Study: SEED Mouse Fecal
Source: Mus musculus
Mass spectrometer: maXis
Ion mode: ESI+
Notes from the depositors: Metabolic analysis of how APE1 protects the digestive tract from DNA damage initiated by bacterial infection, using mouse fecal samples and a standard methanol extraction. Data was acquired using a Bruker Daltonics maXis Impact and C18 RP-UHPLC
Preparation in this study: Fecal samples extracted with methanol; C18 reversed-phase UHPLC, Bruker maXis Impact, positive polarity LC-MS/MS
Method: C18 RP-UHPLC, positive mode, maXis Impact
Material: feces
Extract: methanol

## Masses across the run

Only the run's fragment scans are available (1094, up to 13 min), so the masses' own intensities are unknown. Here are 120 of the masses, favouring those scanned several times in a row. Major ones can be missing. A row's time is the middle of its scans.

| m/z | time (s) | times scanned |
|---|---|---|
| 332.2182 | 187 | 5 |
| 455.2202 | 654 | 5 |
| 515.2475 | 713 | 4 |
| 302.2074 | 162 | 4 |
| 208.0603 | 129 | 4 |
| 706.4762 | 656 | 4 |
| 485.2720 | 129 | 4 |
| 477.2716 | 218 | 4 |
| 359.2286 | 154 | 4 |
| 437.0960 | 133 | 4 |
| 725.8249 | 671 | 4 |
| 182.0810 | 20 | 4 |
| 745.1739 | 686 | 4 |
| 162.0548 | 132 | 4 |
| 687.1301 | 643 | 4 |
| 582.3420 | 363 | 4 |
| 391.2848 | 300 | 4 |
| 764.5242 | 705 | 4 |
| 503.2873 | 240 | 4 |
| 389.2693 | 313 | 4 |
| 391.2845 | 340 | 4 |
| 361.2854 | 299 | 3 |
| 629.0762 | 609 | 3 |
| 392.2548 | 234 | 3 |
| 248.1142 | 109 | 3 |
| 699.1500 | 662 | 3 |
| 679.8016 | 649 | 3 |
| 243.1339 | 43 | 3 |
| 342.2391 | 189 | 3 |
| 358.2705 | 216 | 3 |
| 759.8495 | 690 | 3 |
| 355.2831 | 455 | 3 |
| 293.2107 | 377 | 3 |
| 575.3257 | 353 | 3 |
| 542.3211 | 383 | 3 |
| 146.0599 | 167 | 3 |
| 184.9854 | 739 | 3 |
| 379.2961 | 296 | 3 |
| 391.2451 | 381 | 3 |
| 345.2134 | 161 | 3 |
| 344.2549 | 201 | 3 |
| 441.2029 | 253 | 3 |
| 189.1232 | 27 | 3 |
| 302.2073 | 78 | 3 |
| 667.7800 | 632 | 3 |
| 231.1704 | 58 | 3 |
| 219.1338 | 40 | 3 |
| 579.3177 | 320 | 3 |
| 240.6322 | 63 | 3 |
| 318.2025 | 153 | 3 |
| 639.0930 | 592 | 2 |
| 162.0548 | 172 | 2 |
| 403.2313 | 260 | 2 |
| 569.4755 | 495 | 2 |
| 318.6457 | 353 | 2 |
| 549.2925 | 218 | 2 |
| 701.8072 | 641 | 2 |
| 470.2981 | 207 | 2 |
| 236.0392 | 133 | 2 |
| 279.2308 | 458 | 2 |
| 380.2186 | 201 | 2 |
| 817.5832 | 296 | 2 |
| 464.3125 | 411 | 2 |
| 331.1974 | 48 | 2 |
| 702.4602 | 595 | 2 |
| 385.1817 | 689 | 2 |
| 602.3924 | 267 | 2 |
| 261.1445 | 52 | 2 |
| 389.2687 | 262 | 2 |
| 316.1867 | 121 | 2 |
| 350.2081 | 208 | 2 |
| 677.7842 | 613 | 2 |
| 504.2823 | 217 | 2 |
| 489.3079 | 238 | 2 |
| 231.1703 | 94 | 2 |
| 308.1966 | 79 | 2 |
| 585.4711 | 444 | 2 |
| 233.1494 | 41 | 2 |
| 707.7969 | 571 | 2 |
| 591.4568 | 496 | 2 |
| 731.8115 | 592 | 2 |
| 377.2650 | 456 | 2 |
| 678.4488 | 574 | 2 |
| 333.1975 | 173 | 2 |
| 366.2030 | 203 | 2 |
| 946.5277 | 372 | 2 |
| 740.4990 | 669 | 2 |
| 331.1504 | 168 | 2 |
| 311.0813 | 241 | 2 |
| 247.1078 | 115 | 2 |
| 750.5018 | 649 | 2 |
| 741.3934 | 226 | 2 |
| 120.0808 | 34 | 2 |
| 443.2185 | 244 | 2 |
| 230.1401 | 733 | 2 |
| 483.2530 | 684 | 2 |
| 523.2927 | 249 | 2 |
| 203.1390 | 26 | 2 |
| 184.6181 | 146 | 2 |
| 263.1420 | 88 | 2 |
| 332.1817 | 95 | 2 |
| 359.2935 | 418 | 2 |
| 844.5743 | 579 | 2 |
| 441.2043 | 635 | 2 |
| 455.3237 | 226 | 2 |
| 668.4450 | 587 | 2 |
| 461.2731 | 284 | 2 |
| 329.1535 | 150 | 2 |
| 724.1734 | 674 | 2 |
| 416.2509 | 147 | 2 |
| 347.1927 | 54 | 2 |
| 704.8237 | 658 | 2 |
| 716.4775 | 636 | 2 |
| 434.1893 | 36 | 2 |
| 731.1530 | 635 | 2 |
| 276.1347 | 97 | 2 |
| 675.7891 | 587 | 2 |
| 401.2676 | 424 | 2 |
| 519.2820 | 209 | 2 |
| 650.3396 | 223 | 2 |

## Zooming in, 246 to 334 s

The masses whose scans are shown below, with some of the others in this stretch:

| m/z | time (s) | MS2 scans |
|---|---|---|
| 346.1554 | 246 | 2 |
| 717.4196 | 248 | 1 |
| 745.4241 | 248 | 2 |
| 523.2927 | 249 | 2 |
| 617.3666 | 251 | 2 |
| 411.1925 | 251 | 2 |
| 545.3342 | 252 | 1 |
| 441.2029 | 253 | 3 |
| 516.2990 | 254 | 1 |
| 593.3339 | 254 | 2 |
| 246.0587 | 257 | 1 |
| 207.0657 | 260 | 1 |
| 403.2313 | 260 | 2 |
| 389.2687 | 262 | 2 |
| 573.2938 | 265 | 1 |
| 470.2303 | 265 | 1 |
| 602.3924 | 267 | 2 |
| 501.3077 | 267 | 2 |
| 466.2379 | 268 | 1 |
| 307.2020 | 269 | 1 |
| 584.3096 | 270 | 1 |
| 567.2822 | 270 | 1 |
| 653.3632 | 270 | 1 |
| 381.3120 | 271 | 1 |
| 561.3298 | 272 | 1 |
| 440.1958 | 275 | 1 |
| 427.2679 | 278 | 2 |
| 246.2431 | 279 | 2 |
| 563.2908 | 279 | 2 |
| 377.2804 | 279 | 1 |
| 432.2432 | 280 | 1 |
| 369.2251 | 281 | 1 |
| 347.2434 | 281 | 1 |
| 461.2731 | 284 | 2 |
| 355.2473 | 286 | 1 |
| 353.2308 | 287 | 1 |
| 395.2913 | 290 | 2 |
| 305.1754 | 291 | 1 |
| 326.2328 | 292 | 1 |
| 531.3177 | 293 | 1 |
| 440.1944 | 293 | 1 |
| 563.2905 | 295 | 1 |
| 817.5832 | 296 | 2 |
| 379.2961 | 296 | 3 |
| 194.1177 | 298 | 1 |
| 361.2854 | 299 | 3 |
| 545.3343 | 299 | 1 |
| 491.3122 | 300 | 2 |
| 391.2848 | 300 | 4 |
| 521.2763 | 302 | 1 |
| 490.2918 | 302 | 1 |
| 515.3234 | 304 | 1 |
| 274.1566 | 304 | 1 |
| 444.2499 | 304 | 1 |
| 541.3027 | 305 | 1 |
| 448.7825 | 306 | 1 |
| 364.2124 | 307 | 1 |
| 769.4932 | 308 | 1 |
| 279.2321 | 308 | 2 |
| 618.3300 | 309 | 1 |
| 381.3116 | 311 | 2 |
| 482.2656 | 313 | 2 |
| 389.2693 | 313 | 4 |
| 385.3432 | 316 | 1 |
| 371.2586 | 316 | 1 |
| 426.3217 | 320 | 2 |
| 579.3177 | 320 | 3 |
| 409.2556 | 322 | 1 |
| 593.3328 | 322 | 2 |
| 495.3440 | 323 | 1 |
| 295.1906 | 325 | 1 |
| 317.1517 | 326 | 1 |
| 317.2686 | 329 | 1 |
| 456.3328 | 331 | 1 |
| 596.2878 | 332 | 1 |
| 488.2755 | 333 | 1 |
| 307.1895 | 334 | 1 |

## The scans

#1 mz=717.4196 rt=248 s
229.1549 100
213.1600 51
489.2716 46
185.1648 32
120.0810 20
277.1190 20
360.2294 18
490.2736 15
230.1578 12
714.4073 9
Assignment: Ion C36H57N6O9+, likely [M+H]+ of C36H56N6O9; structure open.
Fragment ions: 185.1648: C10H21N2O+; 213.1600: C11H21N2O2+; 229.1549: C11H21N2O3+; 360.2294: C20H30N3O3+; 489.2716: C25H37N4O6+

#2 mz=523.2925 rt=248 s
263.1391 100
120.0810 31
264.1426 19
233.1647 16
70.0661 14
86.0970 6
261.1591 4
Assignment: The ion is C29H39N4O5+.
Fragment ions: 70.0661: C4H8N+; 86.0970: C5H12N+; 233.1647: C14H21N2O+; 263.1391: C14H19N2O3+

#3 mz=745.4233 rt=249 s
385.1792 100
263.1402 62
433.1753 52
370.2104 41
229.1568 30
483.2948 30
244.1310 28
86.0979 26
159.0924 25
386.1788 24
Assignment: Ion C36H57N8O9+, likely [M+H]+ of C36H56N8O9; structure open. This scan alone may not settle the call.
Fragment ions: 159.0924: C10H11N2+; 229.1568: C14H19N3+•; 244.1310: C11H14N7+; 263.1402: C14H19N2O3+; 433.1753: C22H27NO8+•

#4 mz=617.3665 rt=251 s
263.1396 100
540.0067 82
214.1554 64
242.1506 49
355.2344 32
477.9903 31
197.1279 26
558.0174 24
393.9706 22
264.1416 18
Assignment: Ion C31H49N6O7+, likely [M+H]+ of C31H48N6O7; structure open.
Fragment ions: 197.1279: C10H17N2O2+; 214.1554: C10H20N3O2+; 242.1506: C11H20N3O3+; 263.1396: C14H19N2O3+; 355.2344: C17H31N4O4+

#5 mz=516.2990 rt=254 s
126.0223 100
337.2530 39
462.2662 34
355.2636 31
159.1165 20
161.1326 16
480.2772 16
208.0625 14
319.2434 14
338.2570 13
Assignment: Ion C26H46NO7S+, likely [M+H]+ of C26H45NO7S; structure open. Class: Steroids and steroid derivatives.
Fragment ions: 126.0223: C2H8NO3S+; 159.1165: C12H15+; 161.1326: C12H17+; 208.0625: C7H14NO4S+; 337.2530: C24H33O+; 355.2636: C24H35O2+; 462.2662: C26H40NO4S+; 480.2772: C26H42NO5S+

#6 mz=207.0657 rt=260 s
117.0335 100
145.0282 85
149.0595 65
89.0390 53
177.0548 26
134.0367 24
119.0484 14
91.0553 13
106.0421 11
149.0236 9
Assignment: Level 3: related to the [M+H]+ ion of IsoFerulic acid, COc1ccc(C=CC(=O)O)cc1O, with +C (+12.0000 Da). (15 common, 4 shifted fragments) That gives C11H10O4 ([M+H]+). The formula is firmer than the structure.
Fragment ions: 89.0390: C7H5+; 91.0553: C7H7+; 106.0421: C7H6O+•; 117.0335: C8H5O+; 119.0484: C8H7O+; 134.0367: C8H6O2+•; 145.0282: C9H5O2+; 149.0595: C9H9O2+; 177.0548: C10H9O3+

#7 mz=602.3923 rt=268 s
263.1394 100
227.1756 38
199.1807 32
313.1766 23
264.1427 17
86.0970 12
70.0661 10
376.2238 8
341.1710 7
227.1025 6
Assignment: Ion C32H52N5O6+, likely [M+H]+ of C32H51N5O6; structure open.
Fragment ions: 70.0661: C4H8N+; 86.0970: C5H12N+; 199.1807: C11H23N2O+; 227.1025: C10H15N2O4+; 227.1756: C12H23N2O2+; 263.1394: C14H19N2O3+; 313.1766: C15H25N2O5+; 341.1710: C16H25N2O6+; 376.2238: C20H30N3O4+

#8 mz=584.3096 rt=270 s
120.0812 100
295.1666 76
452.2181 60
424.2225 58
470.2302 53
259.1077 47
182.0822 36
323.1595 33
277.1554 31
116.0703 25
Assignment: By mass alone: 116.0703 C5H10NO2+. Formula: undetermined. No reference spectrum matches.

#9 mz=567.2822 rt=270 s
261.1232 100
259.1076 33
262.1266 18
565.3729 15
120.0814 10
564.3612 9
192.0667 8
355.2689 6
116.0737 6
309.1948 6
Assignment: Best ion formula, uncertain: C30H39N4O7+. This ion alone may not settle the call.
Fragment ions: 192.0667: C10H10NO3+; 259.1076: C14H15N2O3+; 261.1232: C14H17N2O3+; 309.1948: C20H25N2O+

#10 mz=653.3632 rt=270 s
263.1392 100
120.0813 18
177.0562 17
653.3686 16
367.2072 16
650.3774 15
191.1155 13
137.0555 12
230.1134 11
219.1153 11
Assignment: Formula: undetermined. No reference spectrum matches.

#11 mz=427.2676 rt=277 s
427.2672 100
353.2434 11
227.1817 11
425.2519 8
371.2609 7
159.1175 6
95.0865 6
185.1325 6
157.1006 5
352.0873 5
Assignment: By mass alone: 159.1175 C12H15+, 157.1006 C12H13+, 95.0865 C7H11+. Formula: undetermined. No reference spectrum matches.

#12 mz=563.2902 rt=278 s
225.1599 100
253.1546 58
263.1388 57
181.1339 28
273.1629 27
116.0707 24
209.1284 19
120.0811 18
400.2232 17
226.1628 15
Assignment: Best ion formula, uncertain: C28H43N4O6S+.
Fragment ions: 116.0707: C5H10NO2+; 181.1339: C10H17N2O+; 209.1284: C11H17N2O2+; 225.1599: C12H21N2O2+; 253.1546: C13H21N2O3+; 263.1388: C14H19N2O3+; 400.2232: C22H30N3O4+

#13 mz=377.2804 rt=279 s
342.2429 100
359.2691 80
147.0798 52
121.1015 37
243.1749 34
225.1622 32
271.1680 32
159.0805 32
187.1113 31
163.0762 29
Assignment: Ion C22H37N2O3+, likely [M+H]+ of C22H36N2O3; structure open.
Fragment ions: 121.1015: C9H13+; 147.0798: C10H11O+; 159.0805: C11H11O+; 163.0762: C10H11O2+; 187.1113: C13H15O+; 243.1749: C17H23O+; 342.2429: C22H32NO2+; 359.2691: C22H35N2O2+

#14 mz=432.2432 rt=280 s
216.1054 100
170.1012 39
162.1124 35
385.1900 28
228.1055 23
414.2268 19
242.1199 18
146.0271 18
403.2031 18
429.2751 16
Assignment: Best ion formula, uncertain: C21H38NO6S+. This scan alone may not settle the call.
Fragment ions: 146.0271: C5H8NO2S+; 162.1124: C7H16NO3+; 216.1054: C10H18NO2S+; 228.1055: C11H18NO2S+; 242.1199: C12H20NO2S+; 385.1900: C19H31NO5S+•; 403.2031: C19H33NO6S+•

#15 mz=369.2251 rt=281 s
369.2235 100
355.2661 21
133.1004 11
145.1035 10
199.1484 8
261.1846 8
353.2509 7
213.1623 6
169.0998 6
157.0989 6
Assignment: Formula: undetermined. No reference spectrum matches.

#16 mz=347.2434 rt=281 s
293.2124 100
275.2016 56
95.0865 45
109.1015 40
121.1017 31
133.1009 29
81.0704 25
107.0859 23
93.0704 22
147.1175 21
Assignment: Ion C18H35O6+, likely [M+H]+ of C18H34O6; structure open. Class: Fatty Acyls.
Fragment ions: 81.0704: C6H9+; 93.0704: C7H9+; 95.0865: C7H11+; 107.0859: C8H11+; 109.1015: C8H13+; 121.1017: C9H13+; 133.1009: C10H13+; 147.1175: C11H15+; 275.2016: C18H27O2+; 293.2124: C18H29O3+

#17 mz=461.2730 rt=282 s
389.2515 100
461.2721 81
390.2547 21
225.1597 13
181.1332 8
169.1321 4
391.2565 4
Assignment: Ion C21H42NaO9+, likely [M+Na]+ of C21H42O9; structure open. This scan alone may not settle the call.
Possible structures for C21H42O9 [M+Na]+ (probability): CCCCCCOCCOCCOCCOCCOCCOCCOCCC(=O)O: 0.35; CC(O)COC(C)COC(C)COC(C)COC(C)COC(C)COCCC(=O)O: 0.15; something else: 0.50

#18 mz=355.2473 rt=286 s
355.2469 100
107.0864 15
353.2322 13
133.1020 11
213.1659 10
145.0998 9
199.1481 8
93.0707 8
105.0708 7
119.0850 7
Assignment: Ion C18H36NaO5+, likely [M+Na]+ of C18H36O5; structure open. This ion alone may not settle the call.
Fragment ions: 93.0707: C7H9+; 105.0708: C8H9+; 107.0864: C8H11+; 119.0850: C9H11+; 133.1020: C10H13+; 199.1481: C15H19+; 355.2469: precursor

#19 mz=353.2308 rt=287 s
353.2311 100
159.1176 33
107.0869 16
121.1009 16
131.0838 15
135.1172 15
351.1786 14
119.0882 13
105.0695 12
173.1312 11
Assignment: By mass alone: 159.1176 C12H15+, 135.1172 C10H15+, 121.1009 C9H13+, 105.0695 C8H9+. Formula: undetermined. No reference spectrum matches.

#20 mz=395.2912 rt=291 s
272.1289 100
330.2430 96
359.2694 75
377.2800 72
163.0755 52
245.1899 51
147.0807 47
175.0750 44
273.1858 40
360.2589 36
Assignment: Ion C22H39N2O4+, likely [M+H]+ of C22H38N2O4; structure open. This scan alone may not settle the call.
Fragment ions: 147.0807: C10H11O+; 163.0755: C10H11O2+; 175.0750: C11H11O2+; 245.1899: C17H25O+; 330.2430: C21H32NO2+; 359.2694: C22H35N2O2+; 377.2800: C22H37N2O3+

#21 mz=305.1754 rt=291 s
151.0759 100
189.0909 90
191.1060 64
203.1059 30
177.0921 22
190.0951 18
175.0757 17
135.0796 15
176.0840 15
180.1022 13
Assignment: Ion C18H25O4+, likely [M+H]+ of C18H24O4; structure open.
Possible structures for C18H24O4 [M+H]+ (probability): CC(=CCCC1(C)CCc2cc(O)c(C)c(C)c2O1)C(=O)O (in silico): 0.17; something else: 0.83
Fragment ions: 135.0796: C9H11O+; 151.0759: C9H11O2+; 175.0757: C11H11O2+; 176.0840: C11H12O2+•; 177.0921: C11H13O2+; 189.0909: C12H13O2+; 191.1060: C12H15O2+; 203.1059: C13H15O2+

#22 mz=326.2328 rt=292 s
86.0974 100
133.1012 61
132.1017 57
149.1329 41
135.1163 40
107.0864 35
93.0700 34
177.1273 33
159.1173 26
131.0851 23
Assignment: Best ion formula, uncertain: C18H32NO4+. This scan alone may not settle the call.
Fragment ions: 86.0974: C5H12N+; 93.0700: C7H9+; 107.0864: C8H11+; 131.0851: C10H11+; 132.1017: C6H14NO2+; 133.1012: C10H13+; 135.1163: C10H15+; 149.1329: C11H17+; 159.1173: C12H15+; 177.1273: C12H17O+

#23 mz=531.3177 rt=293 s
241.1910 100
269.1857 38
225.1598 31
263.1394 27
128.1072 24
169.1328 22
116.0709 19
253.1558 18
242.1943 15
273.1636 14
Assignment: Ion C28H43N4O6+, likely [M+H]+ of C28H42N4O6; structure open.
Fragment ions: 116.0709: C5H10NO2+; 128.1072: C7H14NO+; 169.1328: C9H17N2O+; 225.1598: C12H21N2O2+; 241.1910: C13H25N2O2+; 253.1558: C13H21N2O3+; 263.1394: C14H19N2O3+; 269.1857: C14H25N2O3+; 273.1636: C21H21+

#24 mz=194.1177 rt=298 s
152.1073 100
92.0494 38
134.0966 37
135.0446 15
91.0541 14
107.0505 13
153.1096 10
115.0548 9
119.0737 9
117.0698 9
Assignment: Likely fusaric acid methyl ester, CCCCc1ccc(C(=O)OC)nc1 (C11H15NO2, [M+H]+). Class: Pyridines and derivatives.
Possible structures for C11H15NO2 [M+H]+ (probability): fusaric acid methyl ester, CCCCc1ccc(C(=O)OC)nc1: 0.77; something else: 0.23
Fragment ions: 91.0541: C7H7+; 92.0494: C6H6N+; 115.0548: C9H7+; 117.0698: C9H9+; 134.0966: C9H12N+ (*c1ccc(CCCC)cn1); 135.0446: C8H7O2+; 152.1073: C9H14NO+

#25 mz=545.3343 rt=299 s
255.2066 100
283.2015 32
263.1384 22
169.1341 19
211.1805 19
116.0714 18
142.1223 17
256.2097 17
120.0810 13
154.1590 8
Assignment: By mass alone: 169.1341 C9H17N2O+, 154.1590 C10H20N+, 116.0714 C5H10NO2+. Formula: undetermined. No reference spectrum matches.

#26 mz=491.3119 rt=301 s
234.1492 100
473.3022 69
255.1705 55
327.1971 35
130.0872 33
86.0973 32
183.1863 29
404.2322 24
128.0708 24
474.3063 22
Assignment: Ion C27H43N2O6+, likely [M+H]+ of C27H42N2O6; structure open.
Fragment ions: 86.0973: C5H12N+; 128.0708: C6H10NO2+; 130.0872: C6H12NO2+; 183.1863: C11H23N2+; 234.1492: C14H20NO2+; 255.1705: C13H23N2O3+; 327.1971: C21H27O3+; 473.3022: C27H41N2O5+

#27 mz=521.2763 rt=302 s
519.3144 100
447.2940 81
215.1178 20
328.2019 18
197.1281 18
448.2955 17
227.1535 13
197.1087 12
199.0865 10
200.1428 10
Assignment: Formula: undetermined. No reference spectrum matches.

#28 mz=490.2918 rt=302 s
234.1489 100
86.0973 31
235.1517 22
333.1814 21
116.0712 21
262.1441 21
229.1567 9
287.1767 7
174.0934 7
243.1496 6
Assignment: By mass alone: 116.0712 C5H10NO2+, 86.0973 C5H12N+. Possible markers: 86.0973 (leucine or isoleucine immonium). Formula: undetermined. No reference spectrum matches.

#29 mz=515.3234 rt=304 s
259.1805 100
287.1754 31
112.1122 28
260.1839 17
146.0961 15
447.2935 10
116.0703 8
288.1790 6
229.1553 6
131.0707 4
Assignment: Ion C28H43N4O5+, likely [M+H]+ of C28H42N4O5; structure open. Class: Carboxylic acids and derivatives.
Fragment ions: 112.1122: C7H14N+; 116.0703: C5H10NO2+; 146.0961: C10H12N+; 229.1553: C11H21N2O3+; 259.1805: C16H23N2O+; 287.1754: C17H23N2O2+; 447.2935: C24H39N4O4+

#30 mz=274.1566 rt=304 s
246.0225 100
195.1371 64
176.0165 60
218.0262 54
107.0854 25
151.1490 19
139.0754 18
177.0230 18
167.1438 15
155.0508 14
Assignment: By mass alone: 167.1438 C11H19O+, 151.1490 C11H19+, 107.0854 C8H11+. Formula: undetermined. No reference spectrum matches.

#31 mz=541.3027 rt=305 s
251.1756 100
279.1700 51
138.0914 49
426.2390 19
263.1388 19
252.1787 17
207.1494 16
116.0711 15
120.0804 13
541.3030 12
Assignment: Ion C29H41N4O6+, likely [M+H]+ of C29H40N4O6; structure open.
Fragment ions: 116.0711: C5H10NO2+; 138.0914: C8H12NO+; 207.1494: C12H19N2O+; 251.1756: C14H23N2O2+; 263.1388: C14H19N2O3+; 279.1700: C15H23N2O3+; 426.2390: C24H32N3O4+; 541.3030: precursor

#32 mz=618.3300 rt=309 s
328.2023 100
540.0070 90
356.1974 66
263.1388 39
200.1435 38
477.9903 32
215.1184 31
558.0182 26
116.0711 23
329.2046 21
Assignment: By mass alone: 116.0711 C5H10NO2+. Formula: undetermined. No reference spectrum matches.

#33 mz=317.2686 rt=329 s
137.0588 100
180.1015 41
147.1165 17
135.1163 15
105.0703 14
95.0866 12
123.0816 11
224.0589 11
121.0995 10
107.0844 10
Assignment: Best ion formula, uncertain: C18H37O4+.

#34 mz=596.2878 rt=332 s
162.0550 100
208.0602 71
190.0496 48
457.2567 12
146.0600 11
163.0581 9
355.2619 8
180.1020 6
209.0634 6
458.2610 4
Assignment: Ion C28H47NNaO9S+, likely [M+Na]+ of C28H47NO9S; structure open. This ion alone may not settle the call.
Fragment ions: 146.0600: C9H8NO+; 162.0550: C9H8NO2+; 180.1020: C10H14NO2+; 208.0602: C10H10NO4+

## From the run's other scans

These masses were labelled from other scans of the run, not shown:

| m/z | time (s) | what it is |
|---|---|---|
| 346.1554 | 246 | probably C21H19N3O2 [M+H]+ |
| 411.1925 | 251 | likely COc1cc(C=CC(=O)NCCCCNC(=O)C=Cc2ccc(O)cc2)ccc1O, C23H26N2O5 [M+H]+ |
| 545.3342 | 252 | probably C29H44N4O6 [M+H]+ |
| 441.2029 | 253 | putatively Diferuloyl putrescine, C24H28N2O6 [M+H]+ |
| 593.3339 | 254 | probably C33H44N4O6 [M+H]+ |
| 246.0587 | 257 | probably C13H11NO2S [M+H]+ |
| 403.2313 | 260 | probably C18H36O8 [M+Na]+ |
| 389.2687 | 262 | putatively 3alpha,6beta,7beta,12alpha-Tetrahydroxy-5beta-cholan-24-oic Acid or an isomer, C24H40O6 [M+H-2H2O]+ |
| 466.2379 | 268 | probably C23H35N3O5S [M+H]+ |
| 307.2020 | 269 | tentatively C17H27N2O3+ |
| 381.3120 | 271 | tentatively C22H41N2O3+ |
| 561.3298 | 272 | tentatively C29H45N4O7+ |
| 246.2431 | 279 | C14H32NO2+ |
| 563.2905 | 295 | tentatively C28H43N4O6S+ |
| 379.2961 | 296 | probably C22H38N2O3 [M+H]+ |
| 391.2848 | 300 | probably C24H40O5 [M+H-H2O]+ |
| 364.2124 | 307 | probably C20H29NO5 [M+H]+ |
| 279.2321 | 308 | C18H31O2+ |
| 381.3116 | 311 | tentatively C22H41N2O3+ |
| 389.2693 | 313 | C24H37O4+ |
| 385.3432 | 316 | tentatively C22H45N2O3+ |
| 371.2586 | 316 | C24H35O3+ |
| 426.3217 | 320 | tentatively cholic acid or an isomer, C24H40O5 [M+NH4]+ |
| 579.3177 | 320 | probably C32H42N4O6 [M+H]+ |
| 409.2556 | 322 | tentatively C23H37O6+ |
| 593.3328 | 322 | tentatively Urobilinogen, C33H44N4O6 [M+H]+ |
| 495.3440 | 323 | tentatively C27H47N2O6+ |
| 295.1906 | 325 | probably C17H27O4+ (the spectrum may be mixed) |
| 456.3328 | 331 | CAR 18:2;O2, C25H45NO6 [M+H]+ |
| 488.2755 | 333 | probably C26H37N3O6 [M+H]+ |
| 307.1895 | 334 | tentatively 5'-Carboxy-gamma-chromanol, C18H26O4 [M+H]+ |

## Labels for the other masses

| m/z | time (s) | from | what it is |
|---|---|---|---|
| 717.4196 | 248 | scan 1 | probably C36H56N6O9 [M+H]+ |
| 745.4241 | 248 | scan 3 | probably C36H56N8O9 [M+H]+ |
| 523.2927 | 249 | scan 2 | C29H39N4O5+ |
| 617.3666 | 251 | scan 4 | probably C31H48N6O7 [M+H]+ |
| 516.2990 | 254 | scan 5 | probably C26H45NO7S [M+H]+ |
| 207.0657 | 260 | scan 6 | probably C11H10O4 [M+H]+ |
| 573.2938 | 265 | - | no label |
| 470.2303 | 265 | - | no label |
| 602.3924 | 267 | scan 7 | probably C32H51N5O6 [M+H]+ |
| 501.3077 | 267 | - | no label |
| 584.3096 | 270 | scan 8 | no label |
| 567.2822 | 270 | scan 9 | tentatively C30H39N4O7+ |
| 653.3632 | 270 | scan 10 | no label |
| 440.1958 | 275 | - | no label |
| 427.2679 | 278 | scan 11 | no label |
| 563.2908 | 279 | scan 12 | tentatively C28H43N4O6S+ |
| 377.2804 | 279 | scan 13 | probably C22H36N2O3 [M+H]+ |
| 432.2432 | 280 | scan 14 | tentatively C21H38NO6S+ |
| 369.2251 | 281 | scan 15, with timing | probably [M+Na]+ of the molecule that gives 347.2434 (C18H34O6) |
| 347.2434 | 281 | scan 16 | probably C18H34O6 [M+H]+ |
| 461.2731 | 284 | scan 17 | probably C21H42O9 [M+Na]+ |
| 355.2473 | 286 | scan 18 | probably C18H36O5 [M+Na]+ |
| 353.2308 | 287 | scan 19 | no label |
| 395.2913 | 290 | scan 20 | probably C22H38N2O4 [M+H]+ |
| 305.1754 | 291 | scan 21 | probably C18H24O4 [M+H]+ |
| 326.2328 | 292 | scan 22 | tentatively C18H32NO4+ |
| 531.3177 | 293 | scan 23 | probably C28H42N4O6 [M+H]+ |
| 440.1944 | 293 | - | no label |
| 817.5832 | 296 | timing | probably [2M+H]+ of the molecule that gives 391.2848 (C24H40O5) |
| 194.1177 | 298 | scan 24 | likely fusaric acid methyl ester, C11H15NO2 [M+H]+ |
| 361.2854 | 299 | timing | probably [M+H-H2O]+ of the molecule that gives 379.2961 (C22H38N2O3) |
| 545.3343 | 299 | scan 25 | no label |
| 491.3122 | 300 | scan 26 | probably C27H42N2O6 [M+H]+ |
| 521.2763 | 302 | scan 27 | no label |
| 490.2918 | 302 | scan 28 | no label |
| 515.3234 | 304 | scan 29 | probably C28H42N4O5 [M+H]+ |
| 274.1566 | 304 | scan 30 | no label |
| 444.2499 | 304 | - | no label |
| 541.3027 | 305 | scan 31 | probably C29H40N4O6 [M+H]+ |
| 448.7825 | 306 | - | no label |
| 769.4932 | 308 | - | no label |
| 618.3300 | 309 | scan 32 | no label |
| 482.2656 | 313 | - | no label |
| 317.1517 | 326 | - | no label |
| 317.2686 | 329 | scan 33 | tentatively C18H37O4+ |
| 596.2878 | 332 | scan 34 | probably C28H47NO9S [M+Na]+ |

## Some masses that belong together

- At 281 s, 2 masses probably come from one molecule, C18H34O6: 347.2434 [M+H]+ and 369.2251 [M+Na]+.
- At 296 s, 2 masses probably come from one molecule, C22H38N2O3: 379.2961 [M+H]+ and 361.2854 [M+H-H2O]+.
- At 300 s, 2 masses probably come from one molecule, C24H40O5: 391.2848 [M+H-H2O]+ and 817.5832 [2M+H]+.